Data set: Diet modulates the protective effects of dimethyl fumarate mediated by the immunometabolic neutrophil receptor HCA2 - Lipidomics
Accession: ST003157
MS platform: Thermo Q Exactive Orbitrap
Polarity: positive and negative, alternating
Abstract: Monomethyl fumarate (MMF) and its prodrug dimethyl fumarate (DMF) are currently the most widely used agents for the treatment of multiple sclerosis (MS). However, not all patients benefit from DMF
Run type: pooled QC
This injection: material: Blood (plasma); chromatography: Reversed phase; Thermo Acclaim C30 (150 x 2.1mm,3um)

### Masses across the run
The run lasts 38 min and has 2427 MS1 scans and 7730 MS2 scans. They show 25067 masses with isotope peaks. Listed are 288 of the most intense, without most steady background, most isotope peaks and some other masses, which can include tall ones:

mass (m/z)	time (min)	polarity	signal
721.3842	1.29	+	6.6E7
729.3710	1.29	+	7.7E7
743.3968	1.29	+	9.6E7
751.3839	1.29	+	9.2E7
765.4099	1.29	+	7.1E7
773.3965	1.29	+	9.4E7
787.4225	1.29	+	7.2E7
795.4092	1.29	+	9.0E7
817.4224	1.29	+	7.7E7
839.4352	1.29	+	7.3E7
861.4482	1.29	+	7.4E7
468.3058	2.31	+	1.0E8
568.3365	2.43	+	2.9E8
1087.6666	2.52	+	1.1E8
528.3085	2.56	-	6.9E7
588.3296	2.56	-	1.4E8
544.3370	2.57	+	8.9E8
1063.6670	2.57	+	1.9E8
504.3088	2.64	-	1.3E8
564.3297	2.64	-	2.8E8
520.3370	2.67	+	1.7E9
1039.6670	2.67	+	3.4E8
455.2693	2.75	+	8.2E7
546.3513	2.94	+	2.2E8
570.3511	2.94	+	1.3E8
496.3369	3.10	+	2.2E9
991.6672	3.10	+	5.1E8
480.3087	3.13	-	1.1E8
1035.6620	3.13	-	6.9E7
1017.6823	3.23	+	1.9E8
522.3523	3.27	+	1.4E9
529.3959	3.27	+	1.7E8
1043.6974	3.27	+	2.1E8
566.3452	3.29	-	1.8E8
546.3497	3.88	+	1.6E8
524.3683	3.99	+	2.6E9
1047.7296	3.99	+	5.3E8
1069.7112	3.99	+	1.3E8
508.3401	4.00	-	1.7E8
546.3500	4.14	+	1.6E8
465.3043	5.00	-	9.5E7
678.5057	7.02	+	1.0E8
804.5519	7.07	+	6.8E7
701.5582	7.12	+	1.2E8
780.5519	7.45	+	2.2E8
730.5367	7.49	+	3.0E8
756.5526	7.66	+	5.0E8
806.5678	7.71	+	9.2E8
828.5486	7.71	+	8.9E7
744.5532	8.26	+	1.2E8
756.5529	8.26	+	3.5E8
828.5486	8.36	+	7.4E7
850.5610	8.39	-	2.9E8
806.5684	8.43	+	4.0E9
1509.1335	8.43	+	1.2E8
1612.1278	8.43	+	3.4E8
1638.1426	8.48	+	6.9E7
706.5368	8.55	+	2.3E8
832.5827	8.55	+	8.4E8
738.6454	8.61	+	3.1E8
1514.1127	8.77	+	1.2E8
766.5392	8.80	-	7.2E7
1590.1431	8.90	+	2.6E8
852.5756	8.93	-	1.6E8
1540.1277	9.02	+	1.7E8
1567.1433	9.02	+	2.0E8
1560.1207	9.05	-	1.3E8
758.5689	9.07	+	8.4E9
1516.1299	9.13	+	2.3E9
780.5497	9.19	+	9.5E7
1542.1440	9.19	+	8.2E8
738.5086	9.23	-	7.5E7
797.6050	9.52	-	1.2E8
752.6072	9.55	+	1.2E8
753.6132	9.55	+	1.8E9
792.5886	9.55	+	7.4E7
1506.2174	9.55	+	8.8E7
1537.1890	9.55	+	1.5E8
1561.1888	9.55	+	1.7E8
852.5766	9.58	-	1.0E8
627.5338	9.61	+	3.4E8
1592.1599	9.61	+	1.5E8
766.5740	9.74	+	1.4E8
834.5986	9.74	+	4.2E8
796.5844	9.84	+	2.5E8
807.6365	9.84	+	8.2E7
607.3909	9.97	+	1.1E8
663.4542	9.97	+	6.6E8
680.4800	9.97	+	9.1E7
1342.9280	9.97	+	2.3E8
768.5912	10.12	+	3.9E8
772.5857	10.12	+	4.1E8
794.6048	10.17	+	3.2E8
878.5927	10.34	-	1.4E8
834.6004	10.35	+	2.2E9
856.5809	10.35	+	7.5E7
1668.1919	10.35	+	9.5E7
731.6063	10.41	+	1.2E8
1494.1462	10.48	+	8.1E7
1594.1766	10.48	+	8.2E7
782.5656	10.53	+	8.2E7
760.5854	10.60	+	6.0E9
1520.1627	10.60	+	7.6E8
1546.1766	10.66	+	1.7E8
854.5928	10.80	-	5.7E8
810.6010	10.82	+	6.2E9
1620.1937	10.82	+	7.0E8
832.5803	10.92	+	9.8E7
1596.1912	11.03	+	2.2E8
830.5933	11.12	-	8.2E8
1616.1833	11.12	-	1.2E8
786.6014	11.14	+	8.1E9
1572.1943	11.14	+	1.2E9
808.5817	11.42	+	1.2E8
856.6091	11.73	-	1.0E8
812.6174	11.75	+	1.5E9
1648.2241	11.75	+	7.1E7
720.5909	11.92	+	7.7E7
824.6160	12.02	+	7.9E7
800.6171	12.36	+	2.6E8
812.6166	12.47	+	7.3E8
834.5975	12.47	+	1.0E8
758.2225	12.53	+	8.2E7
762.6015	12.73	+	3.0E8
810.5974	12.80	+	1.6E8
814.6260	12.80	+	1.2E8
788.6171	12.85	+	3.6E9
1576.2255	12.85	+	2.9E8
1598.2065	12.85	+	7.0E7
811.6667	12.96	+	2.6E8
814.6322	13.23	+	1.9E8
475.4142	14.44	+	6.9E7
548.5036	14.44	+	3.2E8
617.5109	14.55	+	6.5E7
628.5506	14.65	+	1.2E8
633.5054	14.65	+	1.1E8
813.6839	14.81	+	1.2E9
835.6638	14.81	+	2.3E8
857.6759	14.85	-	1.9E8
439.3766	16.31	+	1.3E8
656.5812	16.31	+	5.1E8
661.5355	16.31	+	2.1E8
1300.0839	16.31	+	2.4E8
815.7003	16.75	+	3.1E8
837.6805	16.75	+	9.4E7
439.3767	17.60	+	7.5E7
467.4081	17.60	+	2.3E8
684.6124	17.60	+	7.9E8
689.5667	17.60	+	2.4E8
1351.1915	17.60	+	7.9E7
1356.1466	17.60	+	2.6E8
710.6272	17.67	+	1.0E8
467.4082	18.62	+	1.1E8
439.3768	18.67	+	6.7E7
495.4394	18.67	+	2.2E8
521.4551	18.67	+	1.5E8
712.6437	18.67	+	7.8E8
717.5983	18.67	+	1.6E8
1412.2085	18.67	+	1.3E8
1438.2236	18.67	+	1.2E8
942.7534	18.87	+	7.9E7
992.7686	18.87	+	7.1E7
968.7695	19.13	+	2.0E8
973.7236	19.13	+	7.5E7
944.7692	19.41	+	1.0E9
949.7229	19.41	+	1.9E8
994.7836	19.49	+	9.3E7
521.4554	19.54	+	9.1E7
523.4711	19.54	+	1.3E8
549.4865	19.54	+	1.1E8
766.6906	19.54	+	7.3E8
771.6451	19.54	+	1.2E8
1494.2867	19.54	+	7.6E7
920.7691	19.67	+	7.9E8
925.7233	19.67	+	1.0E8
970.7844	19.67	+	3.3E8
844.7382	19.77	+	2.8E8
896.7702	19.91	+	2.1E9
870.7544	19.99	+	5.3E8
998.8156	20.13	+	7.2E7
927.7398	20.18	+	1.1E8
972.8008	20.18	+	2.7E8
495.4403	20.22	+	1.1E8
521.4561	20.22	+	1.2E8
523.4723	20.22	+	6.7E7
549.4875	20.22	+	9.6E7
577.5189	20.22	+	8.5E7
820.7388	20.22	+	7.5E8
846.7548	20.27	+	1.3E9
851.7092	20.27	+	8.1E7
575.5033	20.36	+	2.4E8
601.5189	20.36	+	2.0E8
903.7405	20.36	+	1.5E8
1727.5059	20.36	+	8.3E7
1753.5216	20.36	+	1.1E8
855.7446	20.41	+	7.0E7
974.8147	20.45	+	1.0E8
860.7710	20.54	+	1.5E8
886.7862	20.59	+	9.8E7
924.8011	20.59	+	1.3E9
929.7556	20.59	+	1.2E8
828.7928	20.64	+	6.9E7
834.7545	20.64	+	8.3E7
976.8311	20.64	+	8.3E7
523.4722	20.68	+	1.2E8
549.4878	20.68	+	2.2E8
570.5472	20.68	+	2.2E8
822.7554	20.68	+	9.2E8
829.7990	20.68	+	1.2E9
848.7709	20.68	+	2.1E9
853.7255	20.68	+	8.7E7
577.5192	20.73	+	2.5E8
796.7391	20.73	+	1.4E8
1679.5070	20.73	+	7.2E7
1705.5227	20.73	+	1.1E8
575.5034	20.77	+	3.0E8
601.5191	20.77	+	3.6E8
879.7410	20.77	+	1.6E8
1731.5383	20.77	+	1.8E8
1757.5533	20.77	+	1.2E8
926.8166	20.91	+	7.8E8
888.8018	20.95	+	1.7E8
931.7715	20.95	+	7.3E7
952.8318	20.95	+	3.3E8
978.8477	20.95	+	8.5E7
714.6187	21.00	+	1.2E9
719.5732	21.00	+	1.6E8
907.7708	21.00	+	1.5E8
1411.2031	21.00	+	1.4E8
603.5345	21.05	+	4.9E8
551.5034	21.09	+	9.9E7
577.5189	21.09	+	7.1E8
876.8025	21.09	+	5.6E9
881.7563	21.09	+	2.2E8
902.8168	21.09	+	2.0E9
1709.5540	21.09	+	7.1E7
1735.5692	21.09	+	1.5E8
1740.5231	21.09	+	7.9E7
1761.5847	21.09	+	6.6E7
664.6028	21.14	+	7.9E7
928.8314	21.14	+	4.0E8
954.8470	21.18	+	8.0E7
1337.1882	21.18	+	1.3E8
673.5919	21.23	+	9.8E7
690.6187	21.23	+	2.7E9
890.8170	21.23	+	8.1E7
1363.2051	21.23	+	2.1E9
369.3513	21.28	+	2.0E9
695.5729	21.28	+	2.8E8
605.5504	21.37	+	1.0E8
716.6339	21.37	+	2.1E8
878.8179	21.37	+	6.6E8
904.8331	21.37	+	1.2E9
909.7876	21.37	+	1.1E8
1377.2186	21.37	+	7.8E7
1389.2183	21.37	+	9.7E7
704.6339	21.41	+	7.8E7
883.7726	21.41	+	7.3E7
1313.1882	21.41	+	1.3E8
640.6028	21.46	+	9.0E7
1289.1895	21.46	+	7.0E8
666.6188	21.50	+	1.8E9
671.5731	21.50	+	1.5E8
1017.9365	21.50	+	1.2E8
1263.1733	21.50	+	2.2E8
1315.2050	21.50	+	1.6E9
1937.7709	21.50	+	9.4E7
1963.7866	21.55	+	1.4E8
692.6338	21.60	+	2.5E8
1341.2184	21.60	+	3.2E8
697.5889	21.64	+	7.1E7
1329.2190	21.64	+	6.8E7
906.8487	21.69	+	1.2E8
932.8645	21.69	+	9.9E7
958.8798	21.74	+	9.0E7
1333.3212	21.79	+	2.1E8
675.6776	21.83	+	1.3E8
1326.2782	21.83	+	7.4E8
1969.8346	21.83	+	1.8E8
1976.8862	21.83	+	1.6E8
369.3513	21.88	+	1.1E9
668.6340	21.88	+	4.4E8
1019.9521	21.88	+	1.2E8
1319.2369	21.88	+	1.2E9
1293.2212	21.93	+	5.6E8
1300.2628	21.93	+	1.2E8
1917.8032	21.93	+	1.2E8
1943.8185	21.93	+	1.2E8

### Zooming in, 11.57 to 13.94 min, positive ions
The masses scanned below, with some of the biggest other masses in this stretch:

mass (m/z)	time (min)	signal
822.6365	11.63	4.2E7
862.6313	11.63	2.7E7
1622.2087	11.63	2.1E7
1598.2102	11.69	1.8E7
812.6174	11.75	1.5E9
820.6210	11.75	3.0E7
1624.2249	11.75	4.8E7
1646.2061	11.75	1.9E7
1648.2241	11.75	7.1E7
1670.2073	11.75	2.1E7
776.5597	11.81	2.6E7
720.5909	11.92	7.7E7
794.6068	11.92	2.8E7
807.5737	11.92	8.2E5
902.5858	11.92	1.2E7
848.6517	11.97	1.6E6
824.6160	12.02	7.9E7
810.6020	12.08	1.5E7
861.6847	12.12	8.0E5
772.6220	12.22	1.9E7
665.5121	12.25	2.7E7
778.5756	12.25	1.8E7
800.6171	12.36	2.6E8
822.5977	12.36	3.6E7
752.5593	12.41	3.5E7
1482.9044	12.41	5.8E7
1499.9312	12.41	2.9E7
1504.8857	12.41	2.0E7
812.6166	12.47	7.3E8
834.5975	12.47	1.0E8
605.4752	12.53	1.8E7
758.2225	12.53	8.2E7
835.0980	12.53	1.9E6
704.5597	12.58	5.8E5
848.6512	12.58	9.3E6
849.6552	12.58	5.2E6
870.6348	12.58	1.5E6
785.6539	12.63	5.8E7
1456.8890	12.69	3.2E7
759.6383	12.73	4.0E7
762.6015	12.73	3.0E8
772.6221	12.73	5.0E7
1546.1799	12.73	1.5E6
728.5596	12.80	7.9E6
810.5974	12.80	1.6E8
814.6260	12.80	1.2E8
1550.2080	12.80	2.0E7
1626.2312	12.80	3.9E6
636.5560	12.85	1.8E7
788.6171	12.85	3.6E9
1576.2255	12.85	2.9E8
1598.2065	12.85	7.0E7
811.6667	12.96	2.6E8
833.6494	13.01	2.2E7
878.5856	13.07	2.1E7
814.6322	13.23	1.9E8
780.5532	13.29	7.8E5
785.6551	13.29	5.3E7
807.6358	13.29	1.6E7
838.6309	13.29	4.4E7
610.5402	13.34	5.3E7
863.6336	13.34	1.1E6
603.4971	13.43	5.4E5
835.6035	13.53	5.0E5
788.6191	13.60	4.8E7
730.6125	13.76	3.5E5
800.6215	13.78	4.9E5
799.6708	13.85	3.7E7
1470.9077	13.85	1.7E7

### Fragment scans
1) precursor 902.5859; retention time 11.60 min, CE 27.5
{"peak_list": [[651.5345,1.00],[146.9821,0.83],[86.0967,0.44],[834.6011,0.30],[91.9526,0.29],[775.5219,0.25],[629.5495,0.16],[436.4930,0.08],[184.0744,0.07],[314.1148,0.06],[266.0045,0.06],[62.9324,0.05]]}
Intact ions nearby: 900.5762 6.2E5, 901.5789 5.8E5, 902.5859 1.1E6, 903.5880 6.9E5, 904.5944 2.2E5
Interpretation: Ion formula probably C49H86NNaO10P+. This ion alone may not settle the call.

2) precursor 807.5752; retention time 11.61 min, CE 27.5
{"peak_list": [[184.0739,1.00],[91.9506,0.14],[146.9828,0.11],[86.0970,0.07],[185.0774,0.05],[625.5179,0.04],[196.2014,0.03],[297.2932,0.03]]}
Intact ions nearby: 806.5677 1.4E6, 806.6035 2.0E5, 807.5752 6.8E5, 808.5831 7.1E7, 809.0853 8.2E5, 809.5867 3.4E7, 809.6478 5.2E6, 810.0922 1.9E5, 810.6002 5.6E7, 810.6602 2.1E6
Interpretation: Probably PC 38:6, C46H80NO8P, as [M+H]+. The selected precursor is its M+1 isotope peak.

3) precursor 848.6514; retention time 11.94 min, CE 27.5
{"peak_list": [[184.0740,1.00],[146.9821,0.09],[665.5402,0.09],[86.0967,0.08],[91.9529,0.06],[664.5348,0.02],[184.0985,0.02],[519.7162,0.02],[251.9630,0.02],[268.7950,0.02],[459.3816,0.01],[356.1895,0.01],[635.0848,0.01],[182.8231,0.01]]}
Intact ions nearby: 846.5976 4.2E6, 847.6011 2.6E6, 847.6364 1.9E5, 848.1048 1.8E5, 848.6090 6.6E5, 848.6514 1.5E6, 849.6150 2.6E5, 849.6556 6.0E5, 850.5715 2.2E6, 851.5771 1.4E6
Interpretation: C50H91NO7P+; most likely C50H90NO7P as [M+H]+. No structure assigned.

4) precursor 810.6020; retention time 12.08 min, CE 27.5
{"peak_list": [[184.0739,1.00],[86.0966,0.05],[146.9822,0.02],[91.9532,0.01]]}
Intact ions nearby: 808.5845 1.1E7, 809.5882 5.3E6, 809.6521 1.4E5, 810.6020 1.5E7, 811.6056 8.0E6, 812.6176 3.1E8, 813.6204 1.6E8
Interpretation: C46H85NO8P+; most likely C46H84NO8P as [M+H]+. No structure assigned.

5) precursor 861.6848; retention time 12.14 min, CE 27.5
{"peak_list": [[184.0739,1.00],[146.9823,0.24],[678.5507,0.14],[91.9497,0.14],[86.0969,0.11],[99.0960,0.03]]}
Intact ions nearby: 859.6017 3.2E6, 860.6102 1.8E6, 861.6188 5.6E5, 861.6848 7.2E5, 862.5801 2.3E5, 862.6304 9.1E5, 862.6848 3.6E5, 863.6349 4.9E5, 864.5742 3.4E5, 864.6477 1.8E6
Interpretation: Fragments: 184.0739 C5H15NO4P+, 86.0969 C5H12N+. Probably SM 46:6;O2, C51H93N2O6P, as [M+H]+.

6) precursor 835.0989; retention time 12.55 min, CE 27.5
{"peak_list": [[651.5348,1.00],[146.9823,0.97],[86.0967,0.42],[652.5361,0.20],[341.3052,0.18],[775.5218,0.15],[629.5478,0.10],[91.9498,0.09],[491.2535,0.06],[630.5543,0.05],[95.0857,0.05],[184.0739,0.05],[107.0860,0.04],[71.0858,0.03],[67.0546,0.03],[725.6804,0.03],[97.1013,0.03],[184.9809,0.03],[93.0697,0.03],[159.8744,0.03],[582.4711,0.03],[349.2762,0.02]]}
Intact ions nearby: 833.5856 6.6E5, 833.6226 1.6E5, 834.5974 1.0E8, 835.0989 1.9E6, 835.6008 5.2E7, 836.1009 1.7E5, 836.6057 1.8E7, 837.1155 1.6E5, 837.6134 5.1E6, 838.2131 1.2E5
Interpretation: Small ions: 95.0857 C7H11+, 86.0967 C5H12N+.

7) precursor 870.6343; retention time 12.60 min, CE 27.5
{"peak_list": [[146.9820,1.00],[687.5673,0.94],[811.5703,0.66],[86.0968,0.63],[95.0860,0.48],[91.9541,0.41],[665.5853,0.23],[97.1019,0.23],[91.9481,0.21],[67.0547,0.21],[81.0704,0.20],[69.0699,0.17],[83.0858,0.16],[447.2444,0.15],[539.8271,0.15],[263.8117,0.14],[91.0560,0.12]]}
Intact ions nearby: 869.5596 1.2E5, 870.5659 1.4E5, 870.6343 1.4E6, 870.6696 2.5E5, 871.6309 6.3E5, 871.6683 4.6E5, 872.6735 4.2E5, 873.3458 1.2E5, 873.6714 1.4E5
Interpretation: Assigned product ions: 811.5703 C47H81NaO7P+, 146.9820 C2H5NaO4P+, 86.0968 C5H12N+. Tentatively the lipid PC O-42:6 (C50H90NO7P, [M+Na]+).

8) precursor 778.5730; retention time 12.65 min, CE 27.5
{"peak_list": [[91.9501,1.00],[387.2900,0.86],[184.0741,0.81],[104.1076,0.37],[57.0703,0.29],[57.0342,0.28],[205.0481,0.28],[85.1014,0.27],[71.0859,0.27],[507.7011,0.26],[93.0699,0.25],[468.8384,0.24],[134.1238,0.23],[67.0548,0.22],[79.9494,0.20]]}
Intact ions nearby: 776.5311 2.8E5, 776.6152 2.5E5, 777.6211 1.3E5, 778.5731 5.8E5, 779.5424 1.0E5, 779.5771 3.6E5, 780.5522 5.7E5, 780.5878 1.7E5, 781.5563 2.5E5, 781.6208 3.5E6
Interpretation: Assigned ions: 387.2900 C25H39O3+, 205.0481 C4H14O7P+, 184.0741 C5H15NO4P+, 104.1076 C5H14NO+, 57.0703 C4H9+, 57.0342 C3H5O+. The ion is C45H81NO7P+. Likely class: Glycerophospholipids.

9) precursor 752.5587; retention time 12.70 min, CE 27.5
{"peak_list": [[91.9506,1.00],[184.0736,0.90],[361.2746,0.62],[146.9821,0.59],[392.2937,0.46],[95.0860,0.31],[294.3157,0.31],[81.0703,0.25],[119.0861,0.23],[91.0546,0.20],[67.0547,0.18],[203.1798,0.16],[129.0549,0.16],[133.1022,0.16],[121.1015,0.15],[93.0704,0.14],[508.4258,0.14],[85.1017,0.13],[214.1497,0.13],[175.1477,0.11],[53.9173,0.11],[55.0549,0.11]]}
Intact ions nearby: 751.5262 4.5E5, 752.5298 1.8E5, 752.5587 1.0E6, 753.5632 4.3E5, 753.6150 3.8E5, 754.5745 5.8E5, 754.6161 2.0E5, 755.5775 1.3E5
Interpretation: The ion is C43H79NO7P+. Likely class: Glycerophospholipids.

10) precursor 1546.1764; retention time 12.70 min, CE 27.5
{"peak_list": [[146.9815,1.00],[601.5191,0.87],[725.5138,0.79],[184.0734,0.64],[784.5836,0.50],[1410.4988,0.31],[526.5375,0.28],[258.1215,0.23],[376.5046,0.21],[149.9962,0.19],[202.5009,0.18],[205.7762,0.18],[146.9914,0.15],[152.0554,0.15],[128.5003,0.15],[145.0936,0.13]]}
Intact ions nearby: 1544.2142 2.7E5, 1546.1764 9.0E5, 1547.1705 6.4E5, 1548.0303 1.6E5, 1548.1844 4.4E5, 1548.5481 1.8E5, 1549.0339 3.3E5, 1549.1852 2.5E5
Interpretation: The ion is C84H168N2NaO16P2+. This ion alone may not settle the call. Some main peaks are unassigned, so the spectrum may be mixed.

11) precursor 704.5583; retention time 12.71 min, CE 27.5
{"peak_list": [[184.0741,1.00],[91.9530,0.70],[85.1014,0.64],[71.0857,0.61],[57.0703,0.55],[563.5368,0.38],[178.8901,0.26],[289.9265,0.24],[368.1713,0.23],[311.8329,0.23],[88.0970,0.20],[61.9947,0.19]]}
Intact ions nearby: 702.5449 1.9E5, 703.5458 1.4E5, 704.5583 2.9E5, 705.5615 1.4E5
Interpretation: Ion formula probably C39H79NO7P+. Likely class: Glycerophospholipids.

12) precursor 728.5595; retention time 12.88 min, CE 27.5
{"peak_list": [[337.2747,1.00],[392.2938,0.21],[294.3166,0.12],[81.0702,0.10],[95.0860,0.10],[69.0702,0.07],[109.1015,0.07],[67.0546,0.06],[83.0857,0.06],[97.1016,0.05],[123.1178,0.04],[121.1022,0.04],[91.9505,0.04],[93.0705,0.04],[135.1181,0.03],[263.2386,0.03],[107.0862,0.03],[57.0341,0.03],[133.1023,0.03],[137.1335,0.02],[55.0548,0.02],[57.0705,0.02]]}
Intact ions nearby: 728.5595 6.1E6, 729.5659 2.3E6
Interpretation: Fragment formulas: 337.2747 C21H37O3+, 294.3166 C20H40N+, 81.0702 C6H9+. The ion is C41H79NO7P+. Likely class: Glycerophospholipids.

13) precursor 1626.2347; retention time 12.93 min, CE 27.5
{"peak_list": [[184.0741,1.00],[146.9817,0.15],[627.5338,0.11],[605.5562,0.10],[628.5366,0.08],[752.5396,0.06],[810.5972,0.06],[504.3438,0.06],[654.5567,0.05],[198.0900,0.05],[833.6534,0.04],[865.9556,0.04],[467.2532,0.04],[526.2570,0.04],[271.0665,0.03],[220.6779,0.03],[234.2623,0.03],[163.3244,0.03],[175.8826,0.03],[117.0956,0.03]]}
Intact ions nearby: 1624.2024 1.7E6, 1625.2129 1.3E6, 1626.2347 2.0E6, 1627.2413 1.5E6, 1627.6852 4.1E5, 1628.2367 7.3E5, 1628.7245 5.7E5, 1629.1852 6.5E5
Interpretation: Probably PC 37:1, C45H88NO8P, as [2M+Na]+. This ion alone may not settle the call.

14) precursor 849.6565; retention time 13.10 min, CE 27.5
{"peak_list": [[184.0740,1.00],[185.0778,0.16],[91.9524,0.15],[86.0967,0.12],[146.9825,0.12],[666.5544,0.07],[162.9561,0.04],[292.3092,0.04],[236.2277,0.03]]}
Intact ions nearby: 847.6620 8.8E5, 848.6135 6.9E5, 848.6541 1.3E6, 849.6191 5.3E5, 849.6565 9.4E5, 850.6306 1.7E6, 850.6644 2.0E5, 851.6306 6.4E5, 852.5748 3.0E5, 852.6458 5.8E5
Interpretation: Probably PC O-42:6, C50H90NO7P, as [M+H]+. The selected precursor is its M+1 isotope peak.

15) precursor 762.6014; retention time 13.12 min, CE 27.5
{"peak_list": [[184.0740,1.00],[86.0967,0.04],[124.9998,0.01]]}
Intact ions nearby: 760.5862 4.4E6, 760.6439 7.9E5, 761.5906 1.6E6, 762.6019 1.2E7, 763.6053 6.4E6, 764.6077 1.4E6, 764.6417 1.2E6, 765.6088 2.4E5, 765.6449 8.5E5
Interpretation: Lipid PC 34:0 (C42H84NO8P, [M+H]+); chains and positions are not fixed.

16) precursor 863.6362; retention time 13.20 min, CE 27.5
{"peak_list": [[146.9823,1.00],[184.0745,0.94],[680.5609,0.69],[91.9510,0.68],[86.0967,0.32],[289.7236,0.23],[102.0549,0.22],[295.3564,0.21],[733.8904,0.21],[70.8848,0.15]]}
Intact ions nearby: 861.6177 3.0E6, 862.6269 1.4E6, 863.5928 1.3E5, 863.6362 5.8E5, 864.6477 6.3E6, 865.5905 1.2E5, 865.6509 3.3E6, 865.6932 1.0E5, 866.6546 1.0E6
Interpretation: Ion formula probably C50H89NO8P+. The selected precursor is its M+1 isotope peak.

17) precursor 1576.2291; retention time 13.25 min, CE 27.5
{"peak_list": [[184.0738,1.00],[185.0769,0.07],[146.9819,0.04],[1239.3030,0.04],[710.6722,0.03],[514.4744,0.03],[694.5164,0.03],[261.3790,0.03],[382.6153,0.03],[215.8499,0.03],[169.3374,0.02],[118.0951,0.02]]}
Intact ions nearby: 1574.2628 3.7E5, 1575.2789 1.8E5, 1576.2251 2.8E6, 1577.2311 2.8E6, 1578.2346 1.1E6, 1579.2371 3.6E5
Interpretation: Probably PC 36:1, C44H86NO8P, as [2M+H]+. This ion alone may not settle the call.

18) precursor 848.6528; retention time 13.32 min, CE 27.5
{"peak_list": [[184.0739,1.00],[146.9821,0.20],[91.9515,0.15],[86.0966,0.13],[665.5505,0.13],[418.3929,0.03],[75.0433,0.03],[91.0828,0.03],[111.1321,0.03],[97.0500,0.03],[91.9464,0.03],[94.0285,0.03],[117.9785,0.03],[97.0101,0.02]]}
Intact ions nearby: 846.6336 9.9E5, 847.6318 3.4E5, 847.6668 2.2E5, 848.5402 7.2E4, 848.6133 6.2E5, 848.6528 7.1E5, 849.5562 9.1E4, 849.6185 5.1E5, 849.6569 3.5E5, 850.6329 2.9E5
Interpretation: This mass peaks at the same time as that of scan 7, and the two masses fit one molecule, C50H90NO7P, as [M+Na]+ there and [M+H]+ here. The ion is then C50H91NO7P+.

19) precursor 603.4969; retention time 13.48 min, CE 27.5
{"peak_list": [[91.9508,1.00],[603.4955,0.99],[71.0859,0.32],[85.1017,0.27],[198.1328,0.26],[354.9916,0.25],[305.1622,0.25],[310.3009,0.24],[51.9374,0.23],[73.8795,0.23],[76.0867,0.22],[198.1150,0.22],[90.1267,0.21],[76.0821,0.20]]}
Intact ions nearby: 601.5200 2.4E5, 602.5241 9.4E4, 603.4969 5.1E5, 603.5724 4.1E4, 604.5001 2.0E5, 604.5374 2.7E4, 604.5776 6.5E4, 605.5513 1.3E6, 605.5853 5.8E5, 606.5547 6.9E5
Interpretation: Small ions: 85.1017 C6H13+, 76.0867 C2H10N3+, 71.0859 C5H11+.

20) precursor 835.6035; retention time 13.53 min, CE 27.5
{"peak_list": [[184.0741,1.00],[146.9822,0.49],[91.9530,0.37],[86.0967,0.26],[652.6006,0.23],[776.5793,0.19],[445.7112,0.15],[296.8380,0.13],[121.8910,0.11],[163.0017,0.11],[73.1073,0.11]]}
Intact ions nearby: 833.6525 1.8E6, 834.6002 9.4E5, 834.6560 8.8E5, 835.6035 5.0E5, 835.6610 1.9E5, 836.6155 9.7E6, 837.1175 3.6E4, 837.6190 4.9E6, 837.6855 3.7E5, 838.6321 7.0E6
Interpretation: Tentatively the lipid PC 40:6 (C48H84NO8P, [M+H]+). The selected precursor is its M+1 isotope peak.

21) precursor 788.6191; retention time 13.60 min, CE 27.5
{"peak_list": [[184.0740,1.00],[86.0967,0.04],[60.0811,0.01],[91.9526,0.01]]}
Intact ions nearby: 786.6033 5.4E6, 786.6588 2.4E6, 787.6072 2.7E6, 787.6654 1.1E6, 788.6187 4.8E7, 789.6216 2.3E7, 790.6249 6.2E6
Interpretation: C44H87NO8P+; most likely C44H86NO8P as [M+H]+. No structure assigned. Likely class: Glycerophospholipids.

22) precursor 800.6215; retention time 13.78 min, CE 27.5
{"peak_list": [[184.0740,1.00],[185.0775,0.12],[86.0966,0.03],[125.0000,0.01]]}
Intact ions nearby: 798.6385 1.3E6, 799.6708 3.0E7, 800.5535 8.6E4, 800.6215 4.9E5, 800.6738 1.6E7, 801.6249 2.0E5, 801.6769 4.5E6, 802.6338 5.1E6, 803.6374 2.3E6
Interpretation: C45H87NO8P+; most likely C45H86NO8P as [M+H]+. No structure assigned. Likely class: Glycerophospholipids.

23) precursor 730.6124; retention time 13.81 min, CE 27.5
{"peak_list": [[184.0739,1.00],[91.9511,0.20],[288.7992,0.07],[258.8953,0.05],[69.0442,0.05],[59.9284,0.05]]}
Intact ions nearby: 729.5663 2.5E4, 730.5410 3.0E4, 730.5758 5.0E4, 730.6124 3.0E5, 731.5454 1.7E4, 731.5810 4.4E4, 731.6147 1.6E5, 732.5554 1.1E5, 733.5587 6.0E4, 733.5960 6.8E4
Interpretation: Ion formula probably C42H85NO6P+. A better scan would help confirm this.

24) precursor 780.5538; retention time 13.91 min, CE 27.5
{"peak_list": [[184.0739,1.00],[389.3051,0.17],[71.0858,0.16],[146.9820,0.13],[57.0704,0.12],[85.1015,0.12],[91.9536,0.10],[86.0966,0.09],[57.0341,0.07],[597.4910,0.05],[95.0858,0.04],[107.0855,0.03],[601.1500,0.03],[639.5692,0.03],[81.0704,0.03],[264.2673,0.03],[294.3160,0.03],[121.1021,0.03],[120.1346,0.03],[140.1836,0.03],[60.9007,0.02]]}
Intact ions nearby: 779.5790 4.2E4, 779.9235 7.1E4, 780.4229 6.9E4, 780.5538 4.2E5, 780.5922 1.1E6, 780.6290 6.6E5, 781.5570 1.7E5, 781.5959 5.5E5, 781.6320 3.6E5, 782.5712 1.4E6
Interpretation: C44H79NO8P+; most likely C44H78NO8P as [M+H]+. No structure assigned. Likely class: Glycerophospholipids.

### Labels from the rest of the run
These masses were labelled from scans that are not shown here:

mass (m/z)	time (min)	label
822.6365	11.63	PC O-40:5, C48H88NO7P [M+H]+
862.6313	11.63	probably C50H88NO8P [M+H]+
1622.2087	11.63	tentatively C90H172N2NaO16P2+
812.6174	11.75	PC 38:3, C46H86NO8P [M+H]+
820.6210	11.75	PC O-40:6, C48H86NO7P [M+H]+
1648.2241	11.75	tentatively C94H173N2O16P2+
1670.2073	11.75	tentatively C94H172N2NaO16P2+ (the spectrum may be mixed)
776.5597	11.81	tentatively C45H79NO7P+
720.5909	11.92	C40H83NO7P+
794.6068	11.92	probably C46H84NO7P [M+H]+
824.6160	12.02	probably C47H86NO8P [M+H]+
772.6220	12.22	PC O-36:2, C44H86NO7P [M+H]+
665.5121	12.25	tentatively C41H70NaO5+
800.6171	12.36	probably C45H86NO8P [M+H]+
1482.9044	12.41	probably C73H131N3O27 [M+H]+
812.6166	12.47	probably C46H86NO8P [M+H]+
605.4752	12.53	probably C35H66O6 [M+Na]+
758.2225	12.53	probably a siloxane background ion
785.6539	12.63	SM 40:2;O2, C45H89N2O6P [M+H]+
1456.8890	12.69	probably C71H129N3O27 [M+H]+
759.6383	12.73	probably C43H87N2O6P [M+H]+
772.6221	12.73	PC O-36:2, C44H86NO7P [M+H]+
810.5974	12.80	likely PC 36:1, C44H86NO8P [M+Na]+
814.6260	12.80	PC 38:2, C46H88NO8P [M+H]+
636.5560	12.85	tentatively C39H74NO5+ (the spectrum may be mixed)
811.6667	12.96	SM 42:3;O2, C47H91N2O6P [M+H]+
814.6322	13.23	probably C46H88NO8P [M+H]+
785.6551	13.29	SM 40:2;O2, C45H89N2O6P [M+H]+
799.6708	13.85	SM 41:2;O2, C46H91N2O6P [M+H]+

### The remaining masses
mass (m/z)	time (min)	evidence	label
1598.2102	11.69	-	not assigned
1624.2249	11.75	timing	probably [2M+H]+ of the molecule that gives 812.6174 (PC 38:3)
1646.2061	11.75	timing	probably [2M+Na]+ of the molecule that gives 812.6174 (PC 38:3)
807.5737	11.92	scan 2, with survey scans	probably an isotope peak of 806.5681
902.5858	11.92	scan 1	tentatively C49H86NNaO10P+
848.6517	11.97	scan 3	probably C50H90NO7P [M+H]+
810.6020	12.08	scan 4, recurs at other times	probably C46H84NO8P [M+H]+ (perhaps background, or a peak's tail)
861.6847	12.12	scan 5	likely SM 46:6;O2, C51H93N2O6P [M+H]+
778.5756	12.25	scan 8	C45H81NO7P+
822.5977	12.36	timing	probably [M+Na]+ of the molecule that gives 800.6171 (C45H86NO8P)
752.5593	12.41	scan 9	C43H79NO7P+
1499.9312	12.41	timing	probably [M+NH4]+ of the molecule that gives 1482.9044 (C73H131N3O27)
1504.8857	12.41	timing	probably [M+Na]+ of the molecule that gives 1482.9044 (C73H131N3O27)
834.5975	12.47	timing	probably [M+Na]+ of the molecule that gives 812.6166 (C46H86NO8P)
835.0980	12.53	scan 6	not assigned
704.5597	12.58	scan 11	tentatively C39H79NO7P+
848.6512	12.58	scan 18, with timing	probably [M+H]+ of the molecule that gives 870.6348 (tentatively PC O-42:6)
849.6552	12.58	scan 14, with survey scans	probably an isotope peak of 848.6512
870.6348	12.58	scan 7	tentatively PC O-42:6, C50H90NO7P [M+Na]+
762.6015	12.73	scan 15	PC 34:0, C42H84NO8P [M+H]+
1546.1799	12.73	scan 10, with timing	probably [2M+Na]+ of the molecule that gives 762.6015 (PC 34:0)
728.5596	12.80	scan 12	C41H79NO7P+
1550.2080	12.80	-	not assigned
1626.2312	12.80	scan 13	likely PC 37:1, C45H88NO8P [2M+Na]+
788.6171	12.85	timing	probably [M+H]+ of the molecule that gives 810.5974 (likely PC 36:1)
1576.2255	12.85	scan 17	likely PC 36:1, C44H86NO8P [2M+H]+
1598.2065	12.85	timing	probably [2M+Na]+ of the molecule that gives 810.5974 (likely PC 36:1)
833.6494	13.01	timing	probably [M+Na]+ of the molecule that gives 811.6667 (SM 42:3;O2)
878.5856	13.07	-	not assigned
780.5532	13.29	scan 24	probably C44H78NO8P [M+H]+
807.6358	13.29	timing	probably [M+Na]+ of the molecule that gives 785.6551 (SM 40:2;O2)
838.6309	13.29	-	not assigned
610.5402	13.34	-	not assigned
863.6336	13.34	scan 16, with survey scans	probably an isotope peak of 860.6141
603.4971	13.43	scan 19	not assigned
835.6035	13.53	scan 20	perhaps an isotope peak of C48H85NO8P+
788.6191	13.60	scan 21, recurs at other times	probably C44H86NO8P [M+H]+ (perhaps background, or a peak's tail)
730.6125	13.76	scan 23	tentatively C42H85NO6P+
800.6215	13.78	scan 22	probably C45H86NO8P [M+H]+
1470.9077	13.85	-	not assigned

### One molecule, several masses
- At 11.75 min, 3 masses probably come from one molecule, PC 38:3 (C46H86NO8P): 812.6174 [M+H]+, 1624.2249 [2M+H]+ and 1646.2061 [2M+Na]+.
- At 12.36 min, 2 masses probably come from one molecule, C45H86NO8P: 800.6171 [M+H]+ and 822.5977 [M+Na]+.
- At 12.41 min, 3 masses probably come from one molecule, C73H131N3O27: 1482.9044 [M+H]+, 1504.8857 [M+Na]+ and 1499.9312 [M+NH4]+.
- At 12.47 min, 2 masses probably come from one molecule, C46H86NO8P: 812.6166 [M+H]+ and 834.5975 [M+Na]+.
- At 12.58 min, 2 masses probably come from one molecule, tentatively PC O-42:6 (C50H90NO7P): 870.6348 [M+Na]+ and 848.6512 [M+H]+.
- At 12.73 min, 2 masses probably come from one molecule, PC 34:0 (C42H84NO8P): 762.6015 [M+H]+ and 1546.1799 [2M+Na]+.
- At 12.80 min, 3 masses probably come from one molecule, likely PC 36:1 (C44H86NO8P): 810.5974 [M+Na]+, 788.6171 [M+H]+ and 1598.2065 [2M+Na]+.
- At 12.96 min, 2 masses probably come from one molecule, SM 42:3;O2 (C47H91N2O6P): 811.6667 [M+H]+ and 833.6494 [M+Na]+.
- At 13.29 min, 2 masses probably come from one molecule, SM 40:2;O2 (C45H89N2O6P): 785.6551 [M+H]+ and 807.6358 [M+Na]+.